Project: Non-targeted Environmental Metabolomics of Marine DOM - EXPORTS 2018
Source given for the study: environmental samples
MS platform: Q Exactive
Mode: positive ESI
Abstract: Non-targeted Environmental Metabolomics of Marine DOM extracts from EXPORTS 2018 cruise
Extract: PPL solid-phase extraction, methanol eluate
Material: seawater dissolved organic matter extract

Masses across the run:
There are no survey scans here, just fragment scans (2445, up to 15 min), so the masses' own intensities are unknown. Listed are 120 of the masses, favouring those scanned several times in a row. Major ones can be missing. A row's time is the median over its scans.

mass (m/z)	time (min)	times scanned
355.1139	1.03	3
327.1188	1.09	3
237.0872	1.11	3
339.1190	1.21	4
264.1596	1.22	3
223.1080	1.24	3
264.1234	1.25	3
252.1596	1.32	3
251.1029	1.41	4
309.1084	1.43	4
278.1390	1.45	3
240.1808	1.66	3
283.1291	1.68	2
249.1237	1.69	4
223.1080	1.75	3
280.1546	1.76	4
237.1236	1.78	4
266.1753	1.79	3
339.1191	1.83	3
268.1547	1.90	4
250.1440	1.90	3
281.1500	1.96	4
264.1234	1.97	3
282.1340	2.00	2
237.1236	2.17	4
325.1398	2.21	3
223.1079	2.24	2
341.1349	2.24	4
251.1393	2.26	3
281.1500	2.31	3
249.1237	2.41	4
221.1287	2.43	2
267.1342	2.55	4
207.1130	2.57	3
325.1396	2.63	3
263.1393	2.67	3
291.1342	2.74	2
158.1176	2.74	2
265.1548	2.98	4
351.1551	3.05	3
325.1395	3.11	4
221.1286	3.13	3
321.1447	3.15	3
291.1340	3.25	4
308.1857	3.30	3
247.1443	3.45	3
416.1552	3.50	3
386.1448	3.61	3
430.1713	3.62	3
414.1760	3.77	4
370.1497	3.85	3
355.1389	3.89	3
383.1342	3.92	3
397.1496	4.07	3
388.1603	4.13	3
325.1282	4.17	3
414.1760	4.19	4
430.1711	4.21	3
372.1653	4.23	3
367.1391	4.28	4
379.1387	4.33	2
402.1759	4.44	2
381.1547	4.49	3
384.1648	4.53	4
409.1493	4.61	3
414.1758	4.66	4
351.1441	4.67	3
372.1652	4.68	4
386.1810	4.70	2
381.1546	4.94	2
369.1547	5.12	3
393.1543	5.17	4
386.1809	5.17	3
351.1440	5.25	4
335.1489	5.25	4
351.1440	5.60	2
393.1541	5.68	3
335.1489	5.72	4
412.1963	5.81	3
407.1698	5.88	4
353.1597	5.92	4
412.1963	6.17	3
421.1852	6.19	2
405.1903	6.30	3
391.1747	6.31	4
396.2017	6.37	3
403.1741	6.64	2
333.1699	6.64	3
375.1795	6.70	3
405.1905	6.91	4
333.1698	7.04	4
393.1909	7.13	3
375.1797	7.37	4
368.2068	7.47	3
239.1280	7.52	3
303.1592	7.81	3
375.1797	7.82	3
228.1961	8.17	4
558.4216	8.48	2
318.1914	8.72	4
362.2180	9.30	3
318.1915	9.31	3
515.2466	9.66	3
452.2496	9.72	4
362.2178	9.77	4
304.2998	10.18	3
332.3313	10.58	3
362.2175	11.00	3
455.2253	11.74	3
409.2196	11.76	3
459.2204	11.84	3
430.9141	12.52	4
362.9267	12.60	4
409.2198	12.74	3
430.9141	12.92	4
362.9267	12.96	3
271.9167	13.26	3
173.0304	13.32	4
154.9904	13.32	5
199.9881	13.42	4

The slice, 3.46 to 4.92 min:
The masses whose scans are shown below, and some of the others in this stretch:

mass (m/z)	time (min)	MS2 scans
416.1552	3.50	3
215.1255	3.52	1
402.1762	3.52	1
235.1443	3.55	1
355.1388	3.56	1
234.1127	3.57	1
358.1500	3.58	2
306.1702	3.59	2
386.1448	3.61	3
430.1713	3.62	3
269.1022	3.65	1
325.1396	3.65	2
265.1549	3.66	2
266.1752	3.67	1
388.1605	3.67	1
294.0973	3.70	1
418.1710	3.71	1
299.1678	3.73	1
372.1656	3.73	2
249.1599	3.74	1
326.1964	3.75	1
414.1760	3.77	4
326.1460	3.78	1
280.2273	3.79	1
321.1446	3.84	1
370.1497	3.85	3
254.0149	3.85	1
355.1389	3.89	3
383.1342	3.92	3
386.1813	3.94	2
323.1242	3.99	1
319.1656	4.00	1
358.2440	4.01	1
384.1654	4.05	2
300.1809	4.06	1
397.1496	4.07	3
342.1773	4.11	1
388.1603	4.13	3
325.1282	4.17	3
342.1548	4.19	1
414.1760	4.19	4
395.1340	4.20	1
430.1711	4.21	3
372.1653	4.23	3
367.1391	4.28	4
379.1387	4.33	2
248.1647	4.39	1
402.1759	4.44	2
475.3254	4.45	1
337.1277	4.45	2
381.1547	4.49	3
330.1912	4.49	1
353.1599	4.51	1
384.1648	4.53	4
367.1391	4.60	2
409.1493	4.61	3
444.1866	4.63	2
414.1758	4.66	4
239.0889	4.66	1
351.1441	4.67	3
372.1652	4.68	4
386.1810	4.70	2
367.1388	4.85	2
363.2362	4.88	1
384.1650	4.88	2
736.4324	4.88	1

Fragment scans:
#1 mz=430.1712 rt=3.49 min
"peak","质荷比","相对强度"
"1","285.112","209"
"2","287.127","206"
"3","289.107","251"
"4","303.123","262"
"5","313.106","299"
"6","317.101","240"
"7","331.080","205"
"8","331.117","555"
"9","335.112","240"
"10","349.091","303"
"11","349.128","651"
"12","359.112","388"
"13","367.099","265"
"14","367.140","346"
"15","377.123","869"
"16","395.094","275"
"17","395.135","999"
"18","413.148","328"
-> Likely formula C19H24O10 ([M+NH4]+, ion C19H28NO10+). (p = 0.97).
Peak formulas, by exact mass:
- 285.112: C17H17O4+
- 287.127: C17H19O4+
- 289.107: C16H17O5+
- 303.123: C17H19O5+
- 313.106: C18H17O5+
- 317.101: C17H17O6+
- 331.080: C17H15O7+
- 331.117: C18H19O6+
- 335.112: C17H19O7+
- 349.091: C17H17O8+
- 349.128: C18H21O7+
- 359.112: C19H19O7+
- 367.140: C18H23O8+ loss of CH5NO2
- 377.123: C19H21O8+ loss of 2 H2O + NH3
- 395.135: C19H23O9+ loss of H2O + NH3

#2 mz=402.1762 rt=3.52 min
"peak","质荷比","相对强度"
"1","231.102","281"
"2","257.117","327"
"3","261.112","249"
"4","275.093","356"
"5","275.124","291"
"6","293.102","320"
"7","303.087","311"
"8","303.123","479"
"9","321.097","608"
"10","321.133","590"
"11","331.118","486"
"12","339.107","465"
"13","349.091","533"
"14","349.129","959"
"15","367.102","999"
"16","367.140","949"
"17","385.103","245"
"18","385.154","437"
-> Likely formula C18H24O9 ([M+NH4]+, ion C18H28NO9+). (p = 0.97).
Peak formulas, by exact mass:
- 257.117: C16H17O3+
- 261.112: C15H17O4+
- 293.102: C15H17O6+
- 303.087: C16H15O6+
- 303.123: C17H19O5+
- 321.097: C16H17O7+
- 321.133: C17H21O6+
- 331.118: C18H19O6+
- 339.107: C16H19O8+
- 349.129: C18H21O7+ loss of 2 H2O + NH3
- 367.140: C18H23O8+ loss of H2O + NH3

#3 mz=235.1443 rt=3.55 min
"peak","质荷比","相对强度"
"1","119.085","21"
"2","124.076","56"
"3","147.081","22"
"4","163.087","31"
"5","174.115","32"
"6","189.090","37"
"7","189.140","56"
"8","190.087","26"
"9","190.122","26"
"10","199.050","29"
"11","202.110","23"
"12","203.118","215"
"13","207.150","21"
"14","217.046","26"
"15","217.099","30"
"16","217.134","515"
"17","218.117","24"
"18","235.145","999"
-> Composition C13H19N2O2+; not identified further. (p = 0.98).
Peak formulas, by exact mass:
- 119.085: C9H11+
- 124.076: C7H10NO+
- 147.081: C10H11O+ loss of C3H8N2O
- 163.087: C9H11N2O+ loss of C4H8O
- 189.140: C12H17N2+ loss of CH2O2
- 190.087: C11H12NO2+ loss of C2H7N
- 190.122: C12H16NO+ loss of CH3NO
- 203.118: C12H15N2O+ loss of CH4O
- 207.150: C12H19N2O+ loss of CO
- 217.134: C13H17N2O+ loss of H2O
- 218.117: C13H16NO2+ loss of NH3
- 235.145: C13H19N2O2+ (precursor)

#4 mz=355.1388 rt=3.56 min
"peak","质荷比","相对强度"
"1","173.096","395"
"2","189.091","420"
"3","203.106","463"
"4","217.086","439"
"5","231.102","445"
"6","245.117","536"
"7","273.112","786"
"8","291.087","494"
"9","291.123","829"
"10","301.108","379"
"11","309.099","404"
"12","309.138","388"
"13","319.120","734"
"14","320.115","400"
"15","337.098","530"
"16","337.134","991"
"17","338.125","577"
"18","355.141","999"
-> Likely formula C17H22O8 ([M+H]+, ion C17H23O8+). (p = 0.94).
Peak formulas, by exact mass:
- 173.096: C12H13O+
- 189.091: C12H13O2+
- 203.106: C13H15O2+
- 217.086: C13H13O3+
- 231.102: C14H15O3+
- 245.117: C15H17O3+
- 273.112: C16H17O4+
- 291.087: C15H15O6+
- 291.123: C16H19O5+ loss of CH2O2 + H2O
- 301.108: C17H17O5+ loss of 3 H2O
- 355.141: C17H23O8+ (precursor)

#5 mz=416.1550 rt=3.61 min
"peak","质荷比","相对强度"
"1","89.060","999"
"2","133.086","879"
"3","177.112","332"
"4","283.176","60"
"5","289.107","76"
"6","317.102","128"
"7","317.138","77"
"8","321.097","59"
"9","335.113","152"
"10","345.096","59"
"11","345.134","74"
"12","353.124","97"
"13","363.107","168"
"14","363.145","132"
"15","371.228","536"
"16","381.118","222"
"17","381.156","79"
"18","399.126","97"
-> Likely formula C18H22O10 ([M+NH4]+, ion C18H26NO10+). (p = 0.98).
Peak formulas, by exact mass:
- 89.060: C4H9O2+
- 133.086: C6H13O3+
- 177.112: C8H17O4+
- 289.107: C16H17O5+
- 317.102: C17H17O6+
- 321.097: C16H17O7+
- 335.113: C17H19O7+
- 345.096: C18H17O7+
- 353.124: C17H21O8+ loss of CH5NO2
- 363.107: C18H19O8+ loss of 2 H2O + NH3
- 381.118: C18H21O9+ loss of H2O + NH3

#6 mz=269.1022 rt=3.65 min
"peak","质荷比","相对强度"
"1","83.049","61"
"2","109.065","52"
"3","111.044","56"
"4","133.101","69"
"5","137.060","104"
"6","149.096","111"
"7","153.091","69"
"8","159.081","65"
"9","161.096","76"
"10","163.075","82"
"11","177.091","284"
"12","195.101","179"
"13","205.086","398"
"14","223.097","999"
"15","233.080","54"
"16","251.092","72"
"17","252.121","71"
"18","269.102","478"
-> Likely formula C13H16O6 ([M+H]+, ion C13H17O6+). (p = 0.88).
Peak formulas, by exact mass:
- 83.049: C5H7O+
- 109.065: C7H9O+
- 111.044: C6H7O2+
- 133.101: C10H13+
- 137.060: C8H9O2+
- 149.096: C10H13O+
- 153.091: C9H13O2+
- 159.081: C11H11O+
- 161.096: C11H13O+
- 163.075: C10H11O2+
- 177.091: C11H13O2+ loss of C2H4O4
- 195.101: C11H15O3+ loss of C2H2O3
- 205.086: C12H13O3+ loss of CH2O2 + H2O
- 223.097: C12H15O4+ loss of CH2O2
- 251.092: C13H15O5+ loss of H2O
- 269.102: C13H17O6+ (precursor)

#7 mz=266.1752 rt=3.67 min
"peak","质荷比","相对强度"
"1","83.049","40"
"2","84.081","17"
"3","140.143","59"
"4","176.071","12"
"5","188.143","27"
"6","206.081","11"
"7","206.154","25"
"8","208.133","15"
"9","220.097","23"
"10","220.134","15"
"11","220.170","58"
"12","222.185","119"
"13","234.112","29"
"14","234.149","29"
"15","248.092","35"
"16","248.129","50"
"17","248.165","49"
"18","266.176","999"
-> Best ion formula, uncertain: C15H24NO3+. (p = 0.88).
Peak formulas, by exact mass:
- 83.049: C5H7O+
- 84.081: C5H10N+
- 140.143: C9H18N+
- 188.143: C13H18N+ loss of C2H6O3
- 206.154: C13H20NO+ loss of C2H4O2
- 208.133: C12H18NO2+ loss of C3H6O
- 220.170: C14H22NO+ loss of CH2O2
- 222.185: C14H24NO+ loss of CO2
- 234.149: C14H20NO2+ loss of CH4O
- 248.165: C15H22NO2+ loss of H2O
- 266.176: C15H24NO3+ (precursor)

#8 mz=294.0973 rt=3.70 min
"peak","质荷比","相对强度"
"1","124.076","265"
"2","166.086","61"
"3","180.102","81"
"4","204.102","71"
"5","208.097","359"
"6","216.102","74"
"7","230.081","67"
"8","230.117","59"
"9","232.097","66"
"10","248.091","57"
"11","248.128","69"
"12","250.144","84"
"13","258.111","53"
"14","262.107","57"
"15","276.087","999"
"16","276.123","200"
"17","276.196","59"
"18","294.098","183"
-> Likely formula C14H15NO6 ([M+H]+, ion C14H16NO6+). (p = 0.71).
Peak formulas, by exact mass:
- 124.076: C7H10NO+
- 166.086: C9H12NO2+
- 180.102: C10H14NO2+
- 204.102: C12H14NO2+ loss of C2H2O4
- 208.097: C11H14NO3+ loss of C3H2O3
- 216.102: C13H14NO2+ loss of CH2O4
- 230.081: C13H12NO3+ loss of CH2O2 + H2O
- 232.097: C13H14NO3+ loss of CH2O3
- 248.091: C13H14NO4+ loss of CH2O2
- 276.087: C14H14NO5+ loss of H2O
- 294.098: C14H16NO6+ (precursor)

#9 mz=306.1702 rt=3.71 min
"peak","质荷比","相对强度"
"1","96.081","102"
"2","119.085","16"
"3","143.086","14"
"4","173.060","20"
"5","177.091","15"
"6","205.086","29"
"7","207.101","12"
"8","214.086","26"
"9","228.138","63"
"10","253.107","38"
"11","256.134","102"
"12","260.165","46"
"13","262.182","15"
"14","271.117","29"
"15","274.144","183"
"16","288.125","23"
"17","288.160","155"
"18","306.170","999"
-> Likely formula C17H23NO4 ([M+H]+, ion C17H24NO4+). (p = 0.89).
Peak formulas, by exact mass:
- 96.081: C6H10N+
- 119.085: C9H11+
- 143.086: C11H11+
- 173.060: C11H9O2+
- 177.091: C11H13O2+
- 205.086: C12H13O3+
- 207.101: C12H15O3+ loss of C5H9NO
- 228.138: C15H18NO+ loss of C2H6O3
- 256.134: C16H18NO2+
- 260.165: C16H22NO2+ loss of CH2O2
- 274.144: C16H20NO3+ loss of CH4O
- 288.160: C17H22NO3+ loss of H2O
- 306.170: C17H24NO4+ (precursor)

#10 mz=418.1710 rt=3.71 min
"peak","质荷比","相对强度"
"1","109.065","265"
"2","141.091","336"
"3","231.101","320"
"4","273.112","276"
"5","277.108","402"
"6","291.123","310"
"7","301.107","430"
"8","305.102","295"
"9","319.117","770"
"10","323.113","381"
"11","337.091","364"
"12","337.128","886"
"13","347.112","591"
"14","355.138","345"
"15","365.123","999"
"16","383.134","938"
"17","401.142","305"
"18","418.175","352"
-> Composition C18H28NO10+; not identified further. (p = 1.00).
Peak formulas, by exact mass:
- 109.065: C7H9O+
- 141.091: C8H13O2+
- 273.112: C16H17O4+
- 277.108: C15H17O5+
- 291.123: C16H19O5+
- 301.107: C17H17O5+
- 305.102: C16H17O6+
- 319.117: C17H19O6+
- 323.113: C16H19O7+
- 337.091: C16H17O8+
- 337.128: C17H21O7+
- 347.112: C18H19O7+
- 355.138: C17H23O8+ loss of CH5NO2
- 365.123: C18H21O8+ loss of 2 H2O + NH3
- 383.134: C18H23O9+ loss of H2O + NH3
- 418.175: C18H28NO10+ (precursor)

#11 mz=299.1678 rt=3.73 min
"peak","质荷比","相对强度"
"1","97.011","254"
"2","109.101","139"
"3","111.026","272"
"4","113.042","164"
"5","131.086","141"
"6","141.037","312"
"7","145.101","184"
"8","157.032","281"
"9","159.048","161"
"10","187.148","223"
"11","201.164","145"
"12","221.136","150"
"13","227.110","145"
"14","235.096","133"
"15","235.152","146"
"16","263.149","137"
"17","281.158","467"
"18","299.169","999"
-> The ion is best explained as C16H27O3S+.
Peak formulas, by exact mass:
- 97.011: C5H5S+
- 109.101: C8H13+
- 111.026: C6H7S+
- 113.042: C6H9S+
- 131.086: C10H11+
- 141.037: C7H9OS+
- 145.101: C11H13+
- 157.032: C7H9O2S+
- 159.048: C7H11O2S+
- 187.148: C14H19+
- 201.164: C15H21+
- 227.110: C12H19O2S+ loss of C4H8O
- 235.152: C15H23S+ loss of CH2O2 + H2O
- 281.158: C16H25O2S+ loss of H2O
- 299.169: C16H27O3S+ (precursor)

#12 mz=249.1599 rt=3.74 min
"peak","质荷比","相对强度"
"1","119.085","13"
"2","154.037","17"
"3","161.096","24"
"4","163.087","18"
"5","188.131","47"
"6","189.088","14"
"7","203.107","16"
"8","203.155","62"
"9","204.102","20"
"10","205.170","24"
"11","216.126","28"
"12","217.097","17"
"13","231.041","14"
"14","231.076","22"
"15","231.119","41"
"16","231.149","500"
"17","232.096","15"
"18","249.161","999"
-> Composition C14H21N2O2+; not identified further. (p = 0.97).
Peak formulas, by exact mass:
- 161.096: C11H13O+ loss of C3H8N2O
- 203.155: C13H19N2+ loss of CH2O2
- 205.170: C13H21N2+ loss of CO2
- 231.149: C14H19N2O+ loss of H2O
- 249.161: C14H21N2O2+ (precursor)

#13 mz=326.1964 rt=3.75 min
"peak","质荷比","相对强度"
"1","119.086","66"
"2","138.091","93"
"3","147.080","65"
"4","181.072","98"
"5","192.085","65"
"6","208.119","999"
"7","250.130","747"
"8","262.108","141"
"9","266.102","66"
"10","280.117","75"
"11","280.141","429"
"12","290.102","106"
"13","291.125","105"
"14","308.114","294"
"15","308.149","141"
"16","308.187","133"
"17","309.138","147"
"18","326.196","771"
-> Best ion formula, uncertain: C17H28NO5+. This ion alone may not settle the call.

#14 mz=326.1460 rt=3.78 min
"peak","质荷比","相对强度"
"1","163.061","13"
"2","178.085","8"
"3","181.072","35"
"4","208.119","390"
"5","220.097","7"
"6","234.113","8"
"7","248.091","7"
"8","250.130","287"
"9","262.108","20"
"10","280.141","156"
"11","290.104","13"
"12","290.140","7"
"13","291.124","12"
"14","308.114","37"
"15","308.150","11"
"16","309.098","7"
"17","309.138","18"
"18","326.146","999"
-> Neutral losses: CH2O2 to 280.141. Formula: undetermined. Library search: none.

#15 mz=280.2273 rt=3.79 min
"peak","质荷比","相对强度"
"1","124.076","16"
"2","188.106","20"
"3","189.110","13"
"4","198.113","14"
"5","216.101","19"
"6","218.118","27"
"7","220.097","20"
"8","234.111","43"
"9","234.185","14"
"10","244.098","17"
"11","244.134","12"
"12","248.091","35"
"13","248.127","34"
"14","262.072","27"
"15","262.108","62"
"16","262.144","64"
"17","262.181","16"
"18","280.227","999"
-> Best ion formula, uncertain: C17H30NO2+. The call may need more than this one scan.

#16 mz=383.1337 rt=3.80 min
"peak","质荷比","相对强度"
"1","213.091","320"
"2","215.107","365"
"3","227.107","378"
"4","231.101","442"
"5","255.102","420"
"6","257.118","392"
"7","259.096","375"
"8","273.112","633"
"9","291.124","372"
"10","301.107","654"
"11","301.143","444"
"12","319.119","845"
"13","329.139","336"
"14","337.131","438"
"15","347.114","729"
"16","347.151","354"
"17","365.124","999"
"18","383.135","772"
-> Composition C18H23O9+; not identified further. (p = 1.00).
Peak formulas, by exact mass:
- 213.091: C14H13O2+
- 215.107: C14H15O2+
- 227.107: C15H15O2+
- 231.101: C14H15O3+
- 255.102: C16H15O3+
- 257.118: C16H17O3+
- 259.096: C15H15O4+
- 273.112: C16H17O4+
- 291.124: C16H19O5+ loss of C2H4O4
- 301.107: C17H17O5+
- 319.119: C17H19O6+ loss of CH2O2 + H2O
- 347.114: C18H19O7+ loss of 2 H2O
- 365.124: C18H21O8+ loss of H2O
- 383.135: C18H23O9+ (precursor)

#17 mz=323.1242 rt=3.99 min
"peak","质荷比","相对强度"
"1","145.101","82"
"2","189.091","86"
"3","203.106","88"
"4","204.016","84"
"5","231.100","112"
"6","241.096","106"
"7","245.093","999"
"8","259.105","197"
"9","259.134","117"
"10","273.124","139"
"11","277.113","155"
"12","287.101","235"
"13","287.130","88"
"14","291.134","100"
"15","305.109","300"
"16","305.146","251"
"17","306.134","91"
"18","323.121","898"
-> Small ions: 145.101 C11H13+. Formula: undetermined. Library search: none.

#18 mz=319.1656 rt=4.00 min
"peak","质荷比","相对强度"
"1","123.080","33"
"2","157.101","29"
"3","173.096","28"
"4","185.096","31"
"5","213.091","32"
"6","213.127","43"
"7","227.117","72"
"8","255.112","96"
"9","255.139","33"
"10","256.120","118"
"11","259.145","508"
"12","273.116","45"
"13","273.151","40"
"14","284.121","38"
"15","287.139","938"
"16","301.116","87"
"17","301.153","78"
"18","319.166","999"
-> Likely formula C17H22N2O4 ([M+H]+, ion C17H23N2O4+). (p = 0.75).
Peak formulas, by exact mass:
- 213.127: C15H17O+
- 227.117: C14H15N2O+ loss of C3H8O3
- 255.112: C15H15N2O2+
- 256.120: C15H16N2O2+•
- 259.145: C15H19N2O2+ loss of C2H4O2
- 287.139: C16H19N2O3+ loss of CH4O
- 319.166: C17H23N2O4+ (precursor)

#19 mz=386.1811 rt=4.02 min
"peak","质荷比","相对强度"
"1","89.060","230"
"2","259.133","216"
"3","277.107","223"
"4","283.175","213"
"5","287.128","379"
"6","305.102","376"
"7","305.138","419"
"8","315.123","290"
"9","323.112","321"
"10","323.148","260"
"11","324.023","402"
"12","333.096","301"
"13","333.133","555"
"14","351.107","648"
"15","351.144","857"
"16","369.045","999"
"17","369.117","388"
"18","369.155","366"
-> Likely formula C18H24O8 ([M+NH4]+, ion C18H28NO8+). (p = 0.95).
Peak formulas, by exact mass:
- 89.060: C4H9O2+
- 259.133: C16H19O3+
- 277.107: C15H17O5+
- 287.128: C17H19O4+
- 305.102: C16H17O6+
- 305.138: C17H21O5+
- 315.123: C18H19O5+
- 323.112: C16H19O7+
- 323.148: C17H23O6+ loss of CH5NO2
- 333.133: C18H21O6+ loss of 2 H2O + NH3
- 351.144: C18H23O7+ loss of H2O + NH3
- 369.155: C18H25O8+ loss of NH3

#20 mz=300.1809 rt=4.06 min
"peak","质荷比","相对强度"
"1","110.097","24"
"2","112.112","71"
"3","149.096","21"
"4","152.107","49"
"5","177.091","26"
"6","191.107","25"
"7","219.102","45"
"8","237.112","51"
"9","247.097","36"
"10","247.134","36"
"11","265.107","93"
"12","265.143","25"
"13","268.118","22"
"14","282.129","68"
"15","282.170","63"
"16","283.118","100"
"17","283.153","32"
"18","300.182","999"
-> Composition C15H26NO5+; not identified further. (p = 0.91).
Peak formulas, by exact mass:
- 149.096: C10H13O+
- 152.107: C9H14NO+
- 191.107: C12H15O2+
- 219.102: C13H15O3+
- 237.112: C13H17O4+
- 247.134: C15H19O3+ loss of 2 H2O + NH3
- 265.143: C15H21O4+ loss of H2O + NH3
- 282.170: C15H24NO4+ loss of H2O
- 283.153: C15H23O5+ loss of NH3
- 300.182: C15H26NO5+ (precursor)

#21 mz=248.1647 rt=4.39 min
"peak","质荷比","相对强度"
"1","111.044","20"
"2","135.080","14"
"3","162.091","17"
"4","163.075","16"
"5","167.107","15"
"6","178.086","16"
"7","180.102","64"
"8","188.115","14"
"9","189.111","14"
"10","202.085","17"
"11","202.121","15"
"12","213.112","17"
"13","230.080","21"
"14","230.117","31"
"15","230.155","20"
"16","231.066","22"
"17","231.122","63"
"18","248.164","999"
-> Best ion formula, uncertain: C15H22NO2+.

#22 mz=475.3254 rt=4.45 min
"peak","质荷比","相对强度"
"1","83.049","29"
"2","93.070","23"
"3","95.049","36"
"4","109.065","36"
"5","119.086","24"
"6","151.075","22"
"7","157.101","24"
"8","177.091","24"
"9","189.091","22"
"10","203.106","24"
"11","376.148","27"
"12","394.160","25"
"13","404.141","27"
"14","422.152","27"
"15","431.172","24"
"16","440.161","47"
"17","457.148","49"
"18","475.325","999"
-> Composition C24H44N4NaO4+; not identified further. (p = 0.97). Likely class: Lactams. This ion alone may not settle the call.
Peak formulas, by exact mass:
- 83.049: C5H7O+
- 93.070: C7H9+
- 95.049: C6H7O+
- 109.065: C7H9O+
- 119.086: C9H11+
- 151.075: C9H11O2+
- 157.101: C12H13+
- 177.091: C11H13O2+
- 189.091: C12H13O2+
- 203.106: C13H15O2+
- 475.325: C24H44N4NaO4+ (precursor)

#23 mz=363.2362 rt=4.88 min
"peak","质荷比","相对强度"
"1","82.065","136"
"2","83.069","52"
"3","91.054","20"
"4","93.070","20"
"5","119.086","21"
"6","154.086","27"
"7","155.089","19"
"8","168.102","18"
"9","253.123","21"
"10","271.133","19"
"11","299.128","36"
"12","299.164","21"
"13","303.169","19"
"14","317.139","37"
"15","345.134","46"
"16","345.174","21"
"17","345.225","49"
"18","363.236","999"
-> Best ion formula, uncertain: C18H35O7+. The call may need more than this one scan.

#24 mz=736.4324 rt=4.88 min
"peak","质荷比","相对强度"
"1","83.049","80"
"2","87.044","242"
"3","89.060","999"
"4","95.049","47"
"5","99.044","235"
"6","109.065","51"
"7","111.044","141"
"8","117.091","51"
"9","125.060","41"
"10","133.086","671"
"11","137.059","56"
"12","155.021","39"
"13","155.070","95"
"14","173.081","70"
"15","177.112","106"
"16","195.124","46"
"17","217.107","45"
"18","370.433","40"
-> Likely formula C32H62O17 ([M+NH4]+, ion C32H66NO17+). (p = 0.86).
Chance of each structure for C32H62O17 [M+NH4]+:
- OCCOCCOCCOCCOCCOCCOCCOC1COC2C(OCCOCCOCCOCCOCCOCCO)COC12 (in silico) 12%
- not listed 88%
Peak formulas, by exact mass:
- 83.049: C5H7O+
- 87.044: C4H7O2+
- 89.060: C4H9O2+
- 95.049: C6H7O+
- 99.044: C5H7O2+
- 109.065: C7H9O+
- 111.044: C6H7O2+
- 117.091: C6H13O2+
- 125.060: C7H9O2+
- 133.086: C6H13O3+
- 137.059: C8H9O2+
- 155.070: C8H11O3+
- 173.081: C8H13O4+
- 177.112: C8H17O4+
- 195.124: C8H19O5+
- 217.107: C10H17O5+

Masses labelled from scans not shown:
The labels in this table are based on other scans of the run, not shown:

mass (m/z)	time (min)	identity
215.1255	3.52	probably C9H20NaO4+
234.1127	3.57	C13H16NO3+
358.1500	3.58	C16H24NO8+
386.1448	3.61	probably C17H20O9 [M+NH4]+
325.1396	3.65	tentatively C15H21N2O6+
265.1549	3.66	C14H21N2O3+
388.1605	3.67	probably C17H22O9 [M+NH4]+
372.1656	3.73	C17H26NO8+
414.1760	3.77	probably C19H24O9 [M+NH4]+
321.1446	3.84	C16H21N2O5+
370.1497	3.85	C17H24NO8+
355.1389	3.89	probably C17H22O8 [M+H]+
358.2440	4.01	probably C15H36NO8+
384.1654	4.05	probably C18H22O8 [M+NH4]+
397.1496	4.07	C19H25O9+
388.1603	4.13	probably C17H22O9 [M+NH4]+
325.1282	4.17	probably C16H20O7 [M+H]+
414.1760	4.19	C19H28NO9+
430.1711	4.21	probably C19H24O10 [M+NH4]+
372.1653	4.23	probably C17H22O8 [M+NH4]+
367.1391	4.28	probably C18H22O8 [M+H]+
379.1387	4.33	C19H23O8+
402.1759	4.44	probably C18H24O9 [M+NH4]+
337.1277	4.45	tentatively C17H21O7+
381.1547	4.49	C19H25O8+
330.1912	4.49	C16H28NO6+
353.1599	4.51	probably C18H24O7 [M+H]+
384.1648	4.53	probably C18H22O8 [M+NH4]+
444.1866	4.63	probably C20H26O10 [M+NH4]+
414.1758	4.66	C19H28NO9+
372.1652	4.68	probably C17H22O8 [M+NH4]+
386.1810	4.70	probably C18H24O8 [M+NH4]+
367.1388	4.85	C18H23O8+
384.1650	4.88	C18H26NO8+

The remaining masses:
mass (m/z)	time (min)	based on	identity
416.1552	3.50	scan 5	probably C18H22O10 [M+NH4]+
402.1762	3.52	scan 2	probably C18H24O9 [M+NH4]+
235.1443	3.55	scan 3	C13H19N2O2+
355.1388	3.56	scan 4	probably C17H22O8 [M+H]+
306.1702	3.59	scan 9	probably C17H23NO4 [M+H]+
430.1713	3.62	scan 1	probably C19H24O10 [M+NH4]+
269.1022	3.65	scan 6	probably C13H16O6 [M+H]+
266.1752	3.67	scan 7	tentatively C15H24NO3+
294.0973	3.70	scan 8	probably C14H15NO6 [M+H]+
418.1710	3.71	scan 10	C18H28NO10+
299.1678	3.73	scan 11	C16H27O3S+
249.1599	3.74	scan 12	C14H21N2O2+
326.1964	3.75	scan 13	tentatively C17H28NO5+
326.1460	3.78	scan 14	not assigned
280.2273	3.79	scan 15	tentatively C17H30NO2+
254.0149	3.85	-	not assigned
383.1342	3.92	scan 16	C18H23O9+
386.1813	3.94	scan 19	probably C18H24O8 [M+NH4]+
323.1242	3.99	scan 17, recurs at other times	not assigned (perhaps background, or a peak's tail)
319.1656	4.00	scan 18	probably C17H22N2O4 [M+H]+
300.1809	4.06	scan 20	C15H26NO5+
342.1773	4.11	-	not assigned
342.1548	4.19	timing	probably [M+NH4]+ of the molecule that gives 325.1282 (C16H20O7)
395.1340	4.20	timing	probably [M+H-H2O]+ of the molecule that gives 430.1711 (C19H24O10)
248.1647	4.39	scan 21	tentatively C15H22NO2+
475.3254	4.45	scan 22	probably C24H44N4NaO4+
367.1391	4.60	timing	probably [M+H]+ of the molecule that gives 384.1648 (C18H22O8)
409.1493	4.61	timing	probably [M+H-H2O]+ of the molecule that gives 444.1866 (C20H26O10)
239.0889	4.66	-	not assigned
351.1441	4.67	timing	probably [M+H-H2O]+ of the molecule that gives 386.1810 (C18H24O8)
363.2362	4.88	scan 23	tentatively C18H35O7+
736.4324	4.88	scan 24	probably C32H62O17 [M+NH4]+, in a PEG-type series, so probably a contaminant

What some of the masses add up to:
- At 4.17 min, 2 masses probably come from one molecule, C16H20O7: 325.1282 [M+H]+ and 342.1548 [M+NH4]+.
- At 4.21 min, 2 masses probably come from one molecule, C19H24O10: 430.1711 [M+NH4]+ and 395.1340 [M+H-H2O]+.
- At 4.53 min, 2 masses probably come from one molecule, C18H22O8: 384.1648 [M+NH4]+ and 367.1391 [M+H]+.
- At 4.63 min, 2 masses probably come from one molecule, C20H26O10: 444.1866 [M+NH4]+ and 409.1493 [M+H-H2O]+.
- At 4.70 min, 2 masses probably come from one molecule, C18H24O8: 386.1810 [M+NH4]+ and 351.1441 [M+H-H2O]+.